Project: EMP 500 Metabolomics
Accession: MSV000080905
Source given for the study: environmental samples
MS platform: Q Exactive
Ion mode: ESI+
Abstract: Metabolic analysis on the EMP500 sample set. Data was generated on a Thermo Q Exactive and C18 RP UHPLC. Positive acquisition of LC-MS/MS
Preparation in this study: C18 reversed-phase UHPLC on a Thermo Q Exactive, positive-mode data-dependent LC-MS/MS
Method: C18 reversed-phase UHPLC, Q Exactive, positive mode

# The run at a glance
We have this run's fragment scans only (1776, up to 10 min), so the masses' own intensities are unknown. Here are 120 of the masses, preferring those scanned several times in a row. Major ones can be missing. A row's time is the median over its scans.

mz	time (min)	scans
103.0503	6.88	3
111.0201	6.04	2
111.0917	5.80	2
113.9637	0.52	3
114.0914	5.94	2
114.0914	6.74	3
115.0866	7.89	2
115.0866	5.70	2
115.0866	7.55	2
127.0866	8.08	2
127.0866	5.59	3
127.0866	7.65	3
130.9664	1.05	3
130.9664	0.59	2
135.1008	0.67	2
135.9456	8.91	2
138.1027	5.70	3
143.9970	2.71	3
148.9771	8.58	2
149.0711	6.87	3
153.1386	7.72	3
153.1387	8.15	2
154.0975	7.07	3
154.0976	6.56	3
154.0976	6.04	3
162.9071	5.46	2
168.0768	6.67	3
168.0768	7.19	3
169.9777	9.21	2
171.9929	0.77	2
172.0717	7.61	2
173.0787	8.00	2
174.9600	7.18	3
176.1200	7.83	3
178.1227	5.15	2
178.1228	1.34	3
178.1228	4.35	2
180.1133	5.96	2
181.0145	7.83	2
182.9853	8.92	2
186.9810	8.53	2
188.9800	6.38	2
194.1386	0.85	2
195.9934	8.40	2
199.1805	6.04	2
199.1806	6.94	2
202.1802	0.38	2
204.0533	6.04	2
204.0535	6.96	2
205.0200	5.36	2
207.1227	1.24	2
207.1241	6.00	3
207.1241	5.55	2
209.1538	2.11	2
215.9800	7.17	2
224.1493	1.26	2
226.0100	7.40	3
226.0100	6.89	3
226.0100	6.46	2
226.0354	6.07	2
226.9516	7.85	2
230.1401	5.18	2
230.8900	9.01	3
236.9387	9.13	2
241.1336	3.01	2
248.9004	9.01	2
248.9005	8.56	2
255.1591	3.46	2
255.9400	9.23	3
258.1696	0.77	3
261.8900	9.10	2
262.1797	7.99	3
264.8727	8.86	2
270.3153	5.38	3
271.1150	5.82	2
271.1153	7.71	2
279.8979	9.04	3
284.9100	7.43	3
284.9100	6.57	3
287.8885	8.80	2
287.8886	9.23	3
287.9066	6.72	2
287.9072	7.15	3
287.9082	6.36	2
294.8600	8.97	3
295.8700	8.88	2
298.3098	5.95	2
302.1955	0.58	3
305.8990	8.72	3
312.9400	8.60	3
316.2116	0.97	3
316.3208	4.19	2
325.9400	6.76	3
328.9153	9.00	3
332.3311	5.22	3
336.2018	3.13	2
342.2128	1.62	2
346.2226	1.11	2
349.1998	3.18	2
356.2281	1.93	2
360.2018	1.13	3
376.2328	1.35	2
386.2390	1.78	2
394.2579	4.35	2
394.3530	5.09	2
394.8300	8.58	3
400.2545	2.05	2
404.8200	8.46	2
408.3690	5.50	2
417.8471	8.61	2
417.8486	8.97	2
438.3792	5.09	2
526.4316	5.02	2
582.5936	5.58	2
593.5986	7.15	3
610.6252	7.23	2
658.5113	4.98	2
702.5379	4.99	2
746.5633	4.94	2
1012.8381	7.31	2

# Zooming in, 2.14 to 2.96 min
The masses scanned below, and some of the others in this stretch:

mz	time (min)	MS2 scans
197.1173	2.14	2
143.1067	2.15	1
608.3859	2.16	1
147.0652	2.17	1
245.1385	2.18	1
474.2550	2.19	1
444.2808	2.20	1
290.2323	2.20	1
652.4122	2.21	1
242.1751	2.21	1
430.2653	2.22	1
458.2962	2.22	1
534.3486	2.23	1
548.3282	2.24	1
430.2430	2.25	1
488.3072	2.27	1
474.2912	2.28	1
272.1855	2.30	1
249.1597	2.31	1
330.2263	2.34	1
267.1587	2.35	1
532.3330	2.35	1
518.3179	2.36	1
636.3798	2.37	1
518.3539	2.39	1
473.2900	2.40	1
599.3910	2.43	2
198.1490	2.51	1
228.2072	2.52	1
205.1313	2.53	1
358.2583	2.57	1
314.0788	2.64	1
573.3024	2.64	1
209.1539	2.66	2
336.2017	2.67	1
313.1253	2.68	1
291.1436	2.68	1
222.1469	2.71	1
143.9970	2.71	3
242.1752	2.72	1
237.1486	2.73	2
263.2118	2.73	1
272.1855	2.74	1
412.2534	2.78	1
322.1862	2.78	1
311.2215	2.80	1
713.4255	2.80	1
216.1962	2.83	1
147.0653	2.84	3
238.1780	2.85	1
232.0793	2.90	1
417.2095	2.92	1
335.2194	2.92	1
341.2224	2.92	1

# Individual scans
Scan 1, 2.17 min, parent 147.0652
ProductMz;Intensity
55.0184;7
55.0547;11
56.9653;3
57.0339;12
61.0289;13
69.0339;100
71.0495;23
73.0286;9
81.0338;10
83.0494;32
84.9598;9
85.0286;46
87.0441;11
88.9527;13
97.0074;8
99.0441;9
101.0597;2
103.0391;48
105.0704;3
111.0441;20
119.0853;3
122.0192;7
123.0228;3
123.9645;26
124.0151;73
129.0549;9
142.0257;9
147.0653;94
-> Composition C6H11O4+; not identified further.
Chance of each structure:
Isosorbide, OC1COC2C(O)COC12 as [M+H]+ 0.21
1,5-anhydro-glucitol, OCC1OCC(O)C(O)C1O as [M+H-H2O]+ 0.08
Arabino-2-deoxyhexose, OCC1OC(O)CC(O)C1O as [M+H-H2O]+ 0.07
2-[(1R)-1,2-dihydroxyethyl]oxolane-3,4-diol, OCC(O)C1OCC(O)C1O as [M+H-H2O]+ 0.05
5-[(1R)-1,2-dihydroxyethyl]oxolane-2,4-diol, OCC(O)C1OC(O)CC1O as [M+H-H2O]+ 0.03
none of these 0.56
Fragment ions:
55.0184: C3H3O+ (C3H8O3 lost)
55.0547: C4H7+ (C2H4O4 lost)
57.0339: C3H5O+ (C3H6O3 lost)
61.0289: C2H5O2+ (C4H6O2 lost)
69.0339: C4H5O+ (C2H6O3 lost)
71.0495: C4H7O+ (C2H4O3 lost)
73.0286: C3H5O2+ (C3H6O2 lost)
81.0338: C5H5O+
83.0494: C5H7O+ (CH2O2 + H2O lost)
85.0286: C4H5O2+ (C2H6O2 lost)
87.0441: C4H7O2+ (C2H4O2 lost)
99.0441: C5H7O2+ (CH4O2 lost)
103.0391: C4H7O3+ (C2H4O lost)
111.0441: C6H7O2+ (2 H2O lost)
129.0549: C6H9O3+ (H2O lost)
147.0653: C6H11O4+ (precursor)

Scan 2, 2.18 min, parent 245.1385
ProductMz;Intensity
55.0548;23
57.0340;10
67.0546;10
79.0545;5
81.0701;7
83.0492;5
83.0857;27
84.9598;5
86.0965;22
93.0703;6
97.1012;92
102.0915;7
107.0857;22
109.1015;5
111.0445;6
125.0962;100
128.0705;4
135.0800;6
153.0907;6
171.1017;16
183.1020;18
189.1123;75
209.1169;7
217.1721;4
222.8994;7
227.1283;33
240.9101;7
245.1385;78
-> Neutral losses: H2O to 227.1283, C6H10O5 to 83.0857. Fragments with one fitting formula: 171.1017 C9H15O3+, 125.0962 C8H13O+, 111.0445 C6H7O2+, 109.1015 C8H13+, 107.0857 C8H11+, 102.0915 C5H12NO+, 97.1012 C7H13+, 93.0703 C7H9+, 86.0965 C5H12N+, 83.0857 C6H11+, 83.0492 C5H7O+, 81.0701 C6H9+, 67.0546 C5H7+, 57.0340 C3H5O+, 55.0548 C4H7+.

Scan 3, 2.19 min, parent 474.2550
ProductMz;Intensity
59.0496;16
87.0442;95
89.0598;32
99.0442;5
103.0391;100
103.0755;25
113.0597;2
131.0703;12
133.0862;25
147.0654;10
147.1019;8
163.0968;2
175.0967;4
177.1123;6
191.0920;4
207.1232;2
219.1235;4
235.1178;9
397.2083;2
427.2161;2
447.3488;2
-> C19H40NO12+; most likely C19H36O12 as [M+NH4]+. No structure assigned.
Chance of each structure for C19H36O12 [M+NH4]+:
COC(=O)COCCOCCOCCOCCOCCOCCOCCOCC(=O)O 0.46
none of these 0.54
Fragment ions:
59.0496: C3H7O+
87.0442: C4H7O2+
89.0598: C4H9O2+
99.0442: C5H7O2+
103.0391: C4H7O3+
103.0755: C5H11O2+
131.0703: C6H11O3+
133.0862: C6H13O3+
147.0654: C6H11O4+
147.1019: C7H15O3+
175.0967: C8H15O4+
177.1123: C8H17O4+
191.0920: C8H15O5+
219.1235: C10H19O5+
235.1178: C10H19O6+

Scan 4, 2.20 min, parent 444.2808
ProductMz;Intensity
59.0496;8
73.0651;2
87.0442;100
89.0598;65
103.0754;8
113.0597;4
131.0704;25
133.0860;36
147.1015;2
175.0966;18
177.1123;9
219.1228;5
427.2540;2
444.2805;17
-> C19H42NO10+; most likely C19H38O10 as [M+NH4]+. No structure assigned.
Chance of each structure for C19H38O10 [M+NH4]+:
COCCOCCOCCOCCOCCOCCOCCOCCC(=O)OC 0.14
OCCOCCOCCOCCOCCOCCOCCOCCOCC1CO1 0.05
none of these 0.81
Fragment ions:
59.0496: C3H7O+
87.0442: C4H7O2+
89.0598: C4H9O2+
103.0754: C5H11O2+
131.0704: C6H11O3+
133.0860: C6H13O3+
175.0966: C8H15O4+
177.1123: C8H17O4+
219.1228: C10H19O5+
444.2805: C19H42NO10+ (precursor)

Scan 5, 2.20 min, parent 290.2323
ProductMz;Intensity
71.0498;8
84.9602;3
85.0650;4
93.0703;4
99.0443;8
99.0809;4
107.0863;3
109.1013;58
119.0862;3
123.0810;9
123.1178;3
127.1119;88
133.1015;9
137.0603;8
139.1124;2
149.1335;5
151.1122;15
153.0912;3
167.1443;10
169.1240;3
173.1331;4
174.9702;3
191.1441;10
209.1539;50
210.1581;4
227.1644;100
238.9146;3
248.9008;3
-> Ion formula probably C15H32NO4+.
Fragment ions:
71.0498: C4H7O+
99.0443: C5H7O2+
109.1013: C8H13+
123.0810: C8H11O+
127.1119: C8H15O+
133.1015: C10H13+
137.0603: C8H9O2+
149.1335: C11H17+
151.1122: C10H15O+
173.1331: C13H17+
191.1441: C13H19O+
209.1539: C13H21O2+
227.1644: C13H23O3+

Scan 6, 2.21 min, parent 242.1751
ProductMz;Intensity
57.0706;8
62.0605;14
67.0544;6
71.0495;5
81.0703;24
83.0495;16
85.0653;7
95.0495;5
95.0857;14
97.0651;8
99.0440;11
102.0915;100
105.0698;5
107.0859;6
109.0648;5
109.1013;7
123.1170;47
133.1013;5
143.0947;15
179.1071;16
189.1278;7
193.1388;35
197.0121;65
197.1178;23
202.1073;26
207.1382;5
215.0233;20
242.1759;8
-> Ion formula probably C13H24NO3+.
Fragment ions:
57.0706: C4H9+
67.0544: C5H7+
71.0495: C4H7O+
81.0703: C6H9+
83.0495: C5H7O+
85.0653: C5H9O+
95.0495: C6H7O+
95.0857: C7H11+
97.0651: C6H9O+
99.0440: C5H7O2+
105.0698: C8H9+
107.0859: C8H11+
109.0648: C7H9O+
109.1013: C8H13+
123.1170: C9H15+
133.1013: C10H13+
179.1071: C11H15O2+
189.1278: C13H17O+ (2 H2O + NH3 lost)
197.1178: C11H17O3+ (C2H7N lost)
207.1382: C13H19O2+ (H2O + NH3 lost)
242.1759: C13H24NO3+ (precursor)

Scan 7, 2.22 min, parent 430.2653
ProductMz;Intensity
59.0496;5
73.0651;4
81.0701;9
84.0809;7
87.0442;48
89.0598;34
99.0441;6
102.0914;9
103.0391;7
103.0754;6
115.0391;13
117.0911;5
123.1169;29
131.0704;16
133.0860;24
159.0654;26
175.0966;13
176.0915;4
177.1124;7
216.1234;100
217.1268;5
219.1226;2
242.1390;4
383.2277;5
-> Ion formula probably C18H40NO10+. This scan alone may not settle the call.
Fragment ions:
59.0496: C3H7O+
73.0651: C4H9O+
81.0701: C6H9+
87.0442: C4H7O2+
89.0598: C4H9O2+
99.0441: C5H7O2+
103.0391: C4H7O3+
103.0754: C5H11O2+
115.0391: C5H7O3+
117.0911: C6H13O2+
123.1169: C9H15+
131.0704: C6H11O3+
133.0860: C6H13O3+
159.0654: C7H11O4+
175.0966: C8H15O4+
177.1124: C8H17O4+
216.1234: C10H18NO4+
383.2277: C17H35O9+ (CH5NO lost)

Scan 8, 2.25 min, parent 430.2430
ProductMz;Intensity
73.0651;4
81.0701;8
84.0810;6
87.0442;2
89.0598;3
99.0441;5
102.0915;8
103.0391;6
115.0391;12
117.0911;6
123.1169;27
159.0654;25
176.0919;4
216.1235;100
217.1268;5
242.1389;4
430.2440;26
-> [M+H]+ of C21H35NO8, probably COC(=O)CCC(=O)OCCN1C(C)(C)CC(OC(=O)CCC(=O)OC)CC1(C)C.
Chance of each structure for C21H35NO8 [M+H]+:
COC(=O)CCC(=O)OCCN1C(C)(C)CC(OC(=O)CCC(=O)OC)CC1(C)C 0.77
none of these 0.23
Fragment ions:
81.0701: C6H9+
84.0810: C5H10N+ tetrahydropyridinium (piperidine type)
99.0441: C5H7O2+
102.0915: C5H12NO+
103.0391: C4H7O3+
115.0391: C5H7O3+ (piece *C(=O)CCC(=O)OC)
117.0911: C6H13O2+
123.1169: C9H15+
159.0654: C7H11O4+ (piece *CCOC(=O)CCC(=O)OC)
176.0919: C7H14NO4+
216.1235: C10H18NO4+
430.2440: C21H36NO8+ (precursor)

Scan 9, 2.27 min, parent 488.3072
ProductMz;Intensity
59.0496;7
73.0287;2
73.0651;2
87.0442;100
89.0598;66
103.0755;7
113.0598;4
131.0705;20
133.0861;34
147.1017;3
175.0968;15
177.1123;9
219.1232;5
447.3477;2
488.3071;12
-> C21H46NO11+; most likely C21H42O11 as [M+NH4]+. No structure assigned.
Chance of each structure:
OCCOCCOCCOCCOCCOCCOCCOCCOCCOCC1CO1 as [M+NH4]+ 0.12
COCCOCCOCCOCCOCCOCCOCCOCCOCCC(=O)OC as [M+NH4]+ 0.09
NCOCCOCCOCCOCCOCCOCCOCCOCCOCCOCCO as [M+H]+ 0.05
none of these 0.74
Fragment ions:
59.0496: C3H7O+
87.0442: C4H7O2+
89.0598: C4H9O2+
103.0755: C5H11O2+
113.0598: C6H9O2+
131.0705: C6H11O3+
133.0861: C6H13O3+
175.0968: C8H15O4+
177.1123: C8H17O4+
219.1232: C10H19O5+
488.3071: C21H46NO11+ (precursor)

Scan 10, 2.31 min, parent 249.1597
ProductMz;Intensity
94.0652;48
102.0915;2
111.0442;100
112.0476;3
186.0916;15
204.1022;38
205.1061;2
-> Ion formula probably C14H21N2O2+.
Fragment ions:
94.0652: C6H8N+
111.0442: C6H7O2+
186.0916: C12H12NO+
204.1022: C12H14NO2+ (C2H7N lost)

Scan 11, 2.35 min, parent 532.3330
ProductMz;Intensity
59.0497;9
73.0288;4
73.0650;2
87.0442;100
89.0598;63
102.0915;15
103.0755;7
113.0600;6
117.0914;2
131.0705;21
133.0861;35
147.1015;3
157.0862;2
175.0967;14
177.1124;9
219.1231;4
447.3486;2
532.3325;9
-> C23H50NO12+; most likely C23H46O12 as [M+NH4]+. No structure assigned.
Chance of each structure for C23H46O12 [M+NH4]+:
CCOC(=O)CCOCCOCCOCCOCCOCCOCCOCCOCCOCCO 0.13
OCCOCCOCCOCCOCCOCCOCCOCCOCCOCCOCC1CO1 0.09
COCCOCCOCCOCCOCCOCCOCCOCCOCCOCCC(=O)OC 0.04
none of these 0.74
Fragment ions:
59.0497: C3H7O+
87.0442: C4H7O2+
89.0598: C4H9O2+
103.0755: C5H11O2+
113.0600: C6H9O2+
131.0705: C6H11O3+
133.0861: C6H13O3+
175.0967: C8H15O4+
177.1124: C8H17O4+
219.1231: C10H19O5+
532.3325: C23H50NO12+ (precursor)

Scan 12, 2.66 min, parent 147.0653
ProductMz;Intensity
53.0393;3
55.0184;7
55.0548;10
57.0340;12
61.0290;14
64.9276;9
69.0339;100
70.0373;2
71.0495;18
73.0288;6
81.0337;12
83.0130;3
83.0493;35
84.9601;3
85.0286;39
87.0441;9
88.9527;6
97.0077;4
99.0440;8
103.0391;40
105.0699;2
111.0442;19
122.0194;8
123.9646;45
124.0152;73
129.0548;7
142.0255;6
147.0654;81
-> Composition C6H11O4+; not identified further.
Chance of each structure:
Isosorbide, OC1COC2C(O)COC12 as [M+H]+ 0.21
1,5-anhydro-glucitol, OCC1OCC(O)C(O)C1O as [M+H-H2O]+ 0.08
Arabino-2-deoxyhexose, OCC1OC(O)CC(O)C1O as [M+H-H2O]+ 0.07
2-[(1R)-1,2-dihydroxyethyl]oxolane-3,4-diol, OCC(O)C1OCC(O)C1O as [M+H-H2O]+ 0.05
5-[(1R)-1,2-dihydroxyethyl]oxolane-2,4-diol, OCC(O)C1OC(O)CC1O as [M+H-H2O]+ 0.03
none of these 0.56
Fragment ions:
55.0184: C3H3O+ (C3H8O3 lost)
55.0548: C4H7+ (C2H4O4 lost)
57.0340: C3H5O+ (C3H6O3 lost)
61.0290: C2H5O2+ (C4H6O2 lost)
69.0339: C4H5O+ (C2H6O3 lost)
71.0495: C4H7O+ (C2H4O3 lost)
73.0288: C3H5O2+ (C3H6O2 lost)
81.0337: C5H5O+
83.0493: C5H7O+ (CH2O2 + H2O lost)
85.0286: C4H5O2+ (C2H6O2 lost)
87.0441: C4H7O2+ (C2H4O2 lost)
99.0440: C5H7O2+ (CH4O2 lost)
103.0391: C4H7O3+ (C2H4O lost)
111.0442: C6H7O2+ (2 H2O lost)
129.0548: C6H9O3+ (H2O lost)
147.0654: C6H11O4+ (precursor)

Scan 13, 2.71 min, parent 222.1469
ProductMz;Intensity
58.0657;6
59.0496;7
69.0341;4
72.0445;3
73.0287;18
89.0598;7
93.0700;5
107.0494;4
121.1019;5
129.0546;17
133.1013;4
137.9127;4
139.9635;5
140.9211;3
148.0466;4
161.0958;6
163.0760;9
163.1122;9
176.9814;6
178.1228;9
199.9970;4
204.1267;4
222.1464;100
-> Composition C11H21NNaO2+; not identified further. This ion alone may not settle the call.
Fragment ions:
58.0657: C3H8N+
59.0496: C3H7O+
69.0341: C4H5O+
72.0445: C3H6NO+
73.0287: C3H5O2+
93.0700: C7H9+
107.0494: C7H7O+
121.1019: C9H13+
133.1013: C10H13+
163.1122: C11H15O+
222.1464: C11H21NNaO2+ (precursor)

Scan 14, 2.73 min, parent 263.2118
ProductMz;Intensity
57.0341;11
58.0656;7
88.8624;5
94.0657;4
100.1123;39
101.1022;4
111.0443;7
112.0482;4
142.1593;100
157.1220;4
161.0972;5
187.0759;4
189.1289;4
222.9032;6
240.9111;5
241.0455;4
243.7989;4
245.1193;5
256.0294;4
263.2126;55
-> Composition C16H27N2O+; not identified further.
Fragment ions:
57.0341: C3H5O+
58.0656: C3H8N+
94.0657: C6H8N+
100.1123: C6H14N+
142.1593: C9H20N+
161.0972: C11H13O+
263.2126: C16H27N2O+ (precursor)

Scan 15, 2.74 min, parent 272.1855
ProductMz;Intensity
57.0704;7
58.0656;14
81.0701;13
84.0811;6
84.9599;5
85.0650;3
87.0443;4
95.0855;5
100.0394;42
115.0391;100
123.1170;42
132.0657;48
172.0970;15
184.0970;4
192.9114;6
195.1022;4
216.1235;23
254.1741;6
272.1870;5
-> C14H26NO4+; most likely C14H25NO4 as [M+H]+. No structure assigned. Class: Fatty Acyls.
Chance of each structure for C14H25NO4 [M+H]+:
COC(=O)CCC(=O)N1C(C)(C)CC(O)CC1(C)C (in silico) 0.18
COC(=O)CCC(=O)OC1CC(C)(C)NC(C)(C)C1 0.03
none of these 0.79
Fragment ions:
57.0704: C4H9+
58.0656: C3H8N+
81.0701: C6H9+
84.0811: C5H10N+
95.0855: C7H11+
100.0394: C4H6NO2+
115.0391: C5H7O3+
123.1170: C9H15+
132.0657: C5H10NO3+
172.0970: C8H14NO3+
184.0970: C9H14NO3+ (C5H12O lost)
195.1022: C11H15O3+
216.1235: C10H18NO4+ (C4H8 lost)
272.1870: C14H26NO4+ (precursor)

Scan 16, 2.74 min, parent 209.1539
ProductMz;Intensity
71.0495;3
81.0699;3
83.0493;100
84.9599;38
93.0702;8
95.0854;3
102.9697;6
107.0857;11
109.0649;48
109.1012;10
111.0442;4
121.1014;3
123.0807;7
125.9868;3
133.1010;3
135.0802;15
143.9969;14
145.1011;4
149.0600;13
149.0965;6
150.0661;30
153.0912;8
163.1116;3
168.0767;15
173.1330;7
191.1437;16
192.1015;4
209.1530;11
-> Composition C13H21O2+; not identified further.
Fragment ions:
83.0493: C5H7O+
93.0702: C7H9+
107.0857: C8H11+
109.0649: C7H9O+
109.1012: C8H13+
123.0807: C8H11O+ (C5H10O lost)
135.0802: C9H11O+ (C4H10O lost)
149.0965: C10H13O+ (C3H8O lost)
153.0912: C9H13O2+ (C4H8 lost)
173.1330: C13H17+ (2 H2O lost)
191.1437: C13H19O+ (H2O lost)
209.1530: C13H21O2+ (precursor)

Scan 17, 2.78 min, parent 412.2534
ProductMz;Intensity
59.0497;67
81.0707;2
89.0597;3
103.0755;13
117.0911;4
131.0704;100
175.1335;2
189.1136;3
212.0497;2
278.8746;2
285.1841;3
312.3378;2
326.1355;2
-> C18H38NO9+; most likely C18H34O9 as [M+NH4]+. No structure assigned.
Fragment ions:
59.0497: C3H7O+
103.0755: C5H11O2+
117.0911: C6H13O2+
131.0704: C6H11O3+

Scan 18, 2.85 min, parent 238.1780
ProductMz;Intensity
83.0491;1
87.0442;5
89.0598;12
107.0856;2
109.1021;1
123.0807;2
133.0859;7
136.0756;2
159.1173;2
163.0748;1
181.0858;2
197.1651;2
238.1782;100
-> Composition C12H25NNaO2+; not identified further. This ion alone may not settle the call.
Fragment ions:
83.0491: C5H7O+
87.0442: C4H7O2+
107.0856: C8H11+
109.1021: C8H13+
123.0807: C8H11O+
238.1782: C12H25NNaO2+ (precursor)

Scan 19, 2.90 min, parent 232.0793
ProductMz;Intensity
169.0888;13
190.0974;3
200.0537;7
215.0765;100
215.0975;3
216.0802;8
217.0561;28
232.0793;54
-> Ion formula probably C13H14NOS+.
Fragment ions:
169.0888: C12H11N+•
200.0537: C12H10NS+ (CH4O lost)
215.0765: C13H13NS+•
217.0561: C12H11NOS+•
232.0793: C13H14NOS+ (precursor)

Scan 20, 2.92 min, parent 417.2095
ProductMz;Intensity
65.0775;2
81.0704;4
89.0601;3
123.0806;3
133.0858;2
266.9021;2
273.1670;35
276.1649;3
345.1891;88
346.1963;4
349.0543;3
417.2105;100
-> C18H34NaO9+; most likely C18H34O9 as [M+Na]+. No structure assigned. Class: Carboxylic acids and derivatives.
Chance of each structure for C18H34O9 [M+Na]+:
O=C(O)CCOCCCOCCCOCCCOCCCOCCC(=O)O (in silico) 0.15
C=CCOCCOCCOCCOCCOCCOCCOCCC(=O)O 0.08
none of these 0.77
Fragment ions:
273.1670: C12H26NaO5+
345.1891: C15H30NaO7+ (C3H4O2 lost)
417.2105: C18H34NaO9+ (precursor)

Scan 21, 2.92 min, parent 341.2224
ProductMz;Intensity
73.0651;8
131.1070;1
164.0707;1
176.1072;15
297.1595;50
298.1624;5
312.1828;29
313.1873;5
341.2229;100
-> C21H29N2O2+; most likely C21H28N2O2 as [M+H]+. No structure assigned. Class: Benzene and substituted derivatives.
Chance of each structure for C21H28N2O2 [M+H]+:
CCN(CC)c1ccc(C(=O)c2ccc(N(CC)CC)cc2O)cc1 (in silico) 0.15
CCN(CC)c1ccc(C2CC(=O)NC3=C2C(=O)CC(C)(C)C3)cc1 0.04
none of these 0.81
Fragment ions:
73.0651: C4H9O+
176.1072: C11H14NO+
297.1595: C18H21N2O2+ (C3H8 lost)
312.1828: C19H24N2O2+•
341.2229: C21H29N2O2+ (precursor)

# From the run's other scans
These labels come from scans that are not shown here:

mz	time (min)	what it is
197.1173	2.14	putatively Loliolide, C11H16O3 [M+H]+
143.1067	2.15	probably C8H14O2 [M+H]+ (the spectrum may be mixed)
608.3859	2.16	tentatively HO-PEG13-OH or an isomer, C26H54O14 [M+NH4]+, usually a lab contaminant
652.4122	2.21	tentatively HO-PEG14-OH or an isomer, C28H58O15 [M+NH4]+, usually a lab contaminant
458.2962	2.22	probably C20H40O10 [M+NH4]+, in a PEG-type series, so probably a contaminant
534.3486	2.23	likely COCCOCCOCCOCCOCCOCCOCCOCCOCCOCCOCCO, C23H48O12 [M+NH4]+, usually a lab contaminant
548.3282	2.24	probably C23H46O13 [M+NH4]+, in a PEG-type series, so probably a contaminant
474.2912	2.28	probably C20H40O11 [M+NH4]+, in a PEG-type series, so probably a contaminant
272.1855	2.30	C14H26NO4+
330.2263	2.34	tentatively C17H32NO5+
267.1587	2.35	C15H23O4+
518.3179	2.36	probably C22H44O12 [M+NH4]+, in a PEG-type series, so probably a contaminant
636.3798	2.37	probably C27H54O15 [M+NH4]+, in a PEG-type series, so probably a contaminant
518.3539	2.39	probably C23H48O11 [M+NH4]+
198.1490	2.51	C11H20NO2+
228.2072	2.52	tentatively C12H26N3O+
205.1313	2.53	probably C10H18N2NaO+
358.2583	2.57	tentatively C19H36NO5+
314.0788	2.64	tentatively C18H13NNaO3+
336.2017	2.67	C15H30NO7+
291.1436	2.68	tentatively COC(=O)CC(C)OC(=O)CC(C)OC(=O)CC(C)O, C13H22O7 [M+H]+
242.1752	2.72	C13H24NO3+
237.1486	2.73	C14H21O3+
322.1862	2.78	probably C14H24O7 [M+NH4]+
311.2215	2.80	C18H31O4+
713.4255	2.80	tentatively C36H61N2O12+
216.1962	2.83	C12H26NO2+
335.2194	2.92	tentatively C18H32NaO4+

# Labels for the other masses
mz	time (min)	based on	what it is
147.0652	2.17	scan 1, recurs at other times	C6H11O4+ (perhaps background, or a peak's tail)
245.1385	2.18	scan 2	not assigned
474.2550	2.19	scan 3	probably C19H36O12 [M+NH4]+
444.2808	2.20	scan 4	probably C19H38O10 [M+NH4]+, in a PEG-type series, so probably a contaminant
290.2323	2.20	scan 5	tentatively C15H32NO4+
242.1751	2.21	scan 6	tentatively C13H24NO3+
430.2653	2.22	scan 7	tentatively C18H40NO10+, in a PEG-type series, so probably a contaminant
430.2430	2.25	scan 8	likely COC(=O)CCC(=O)OCCN1C(C)(C)CC(OC(=O)CCC(=O)OC)CC1(C)C, C21H35NO8 [M+H]+, usually a lab contaminant
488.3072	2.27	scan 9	probably C21H42O11 [M+NH4]+, in a PEG-type series, so probably a contaminant
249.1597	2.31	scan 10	tentatively C14H21N2O2+
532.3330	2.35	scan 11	probably C23H46O12 [M+NH4]+, in a PEG-type series, so probably a contaminant
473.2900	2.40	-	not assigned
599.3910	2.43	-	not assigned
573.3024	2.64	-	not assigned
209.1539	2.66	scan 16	C13H21O2+
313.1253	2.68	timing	probably [M+Na]+ of the molecule that gives 291.1436 (tentatively COC(=O)CC(C)OC(=O)CC(C)OC(=O)CC(C)O)
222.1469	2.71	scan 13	probably C11H21NNaO2+
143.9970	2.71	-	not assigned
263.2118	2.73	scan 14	C16H27N2O+
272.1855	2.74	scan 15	probably C14H25NO4 [M+H]+
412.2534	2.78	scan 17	probably C18H34O9 [M+NH4]+
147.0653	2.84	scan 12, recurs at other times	C6H11O4+ (perhaps background, or a peak's tail)
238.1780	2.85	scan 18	probably C12H25NNaO2+
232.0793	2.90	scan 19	tentatively C13H14NOS+
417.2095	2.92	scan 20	probably C18H34O9 [M+Na]+
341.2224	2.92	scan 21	probably C21H28N2O2 [M+H]+

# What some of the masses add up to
- At 2.68 min, 2 masses probably come from one molecule, tentatively COC(=O)CC(C)OC(=O)CC(C)OC(=O)CC(C)O (C13H22O7): 291.1436 [M+H]+ and 313.1253 [M+Na]+.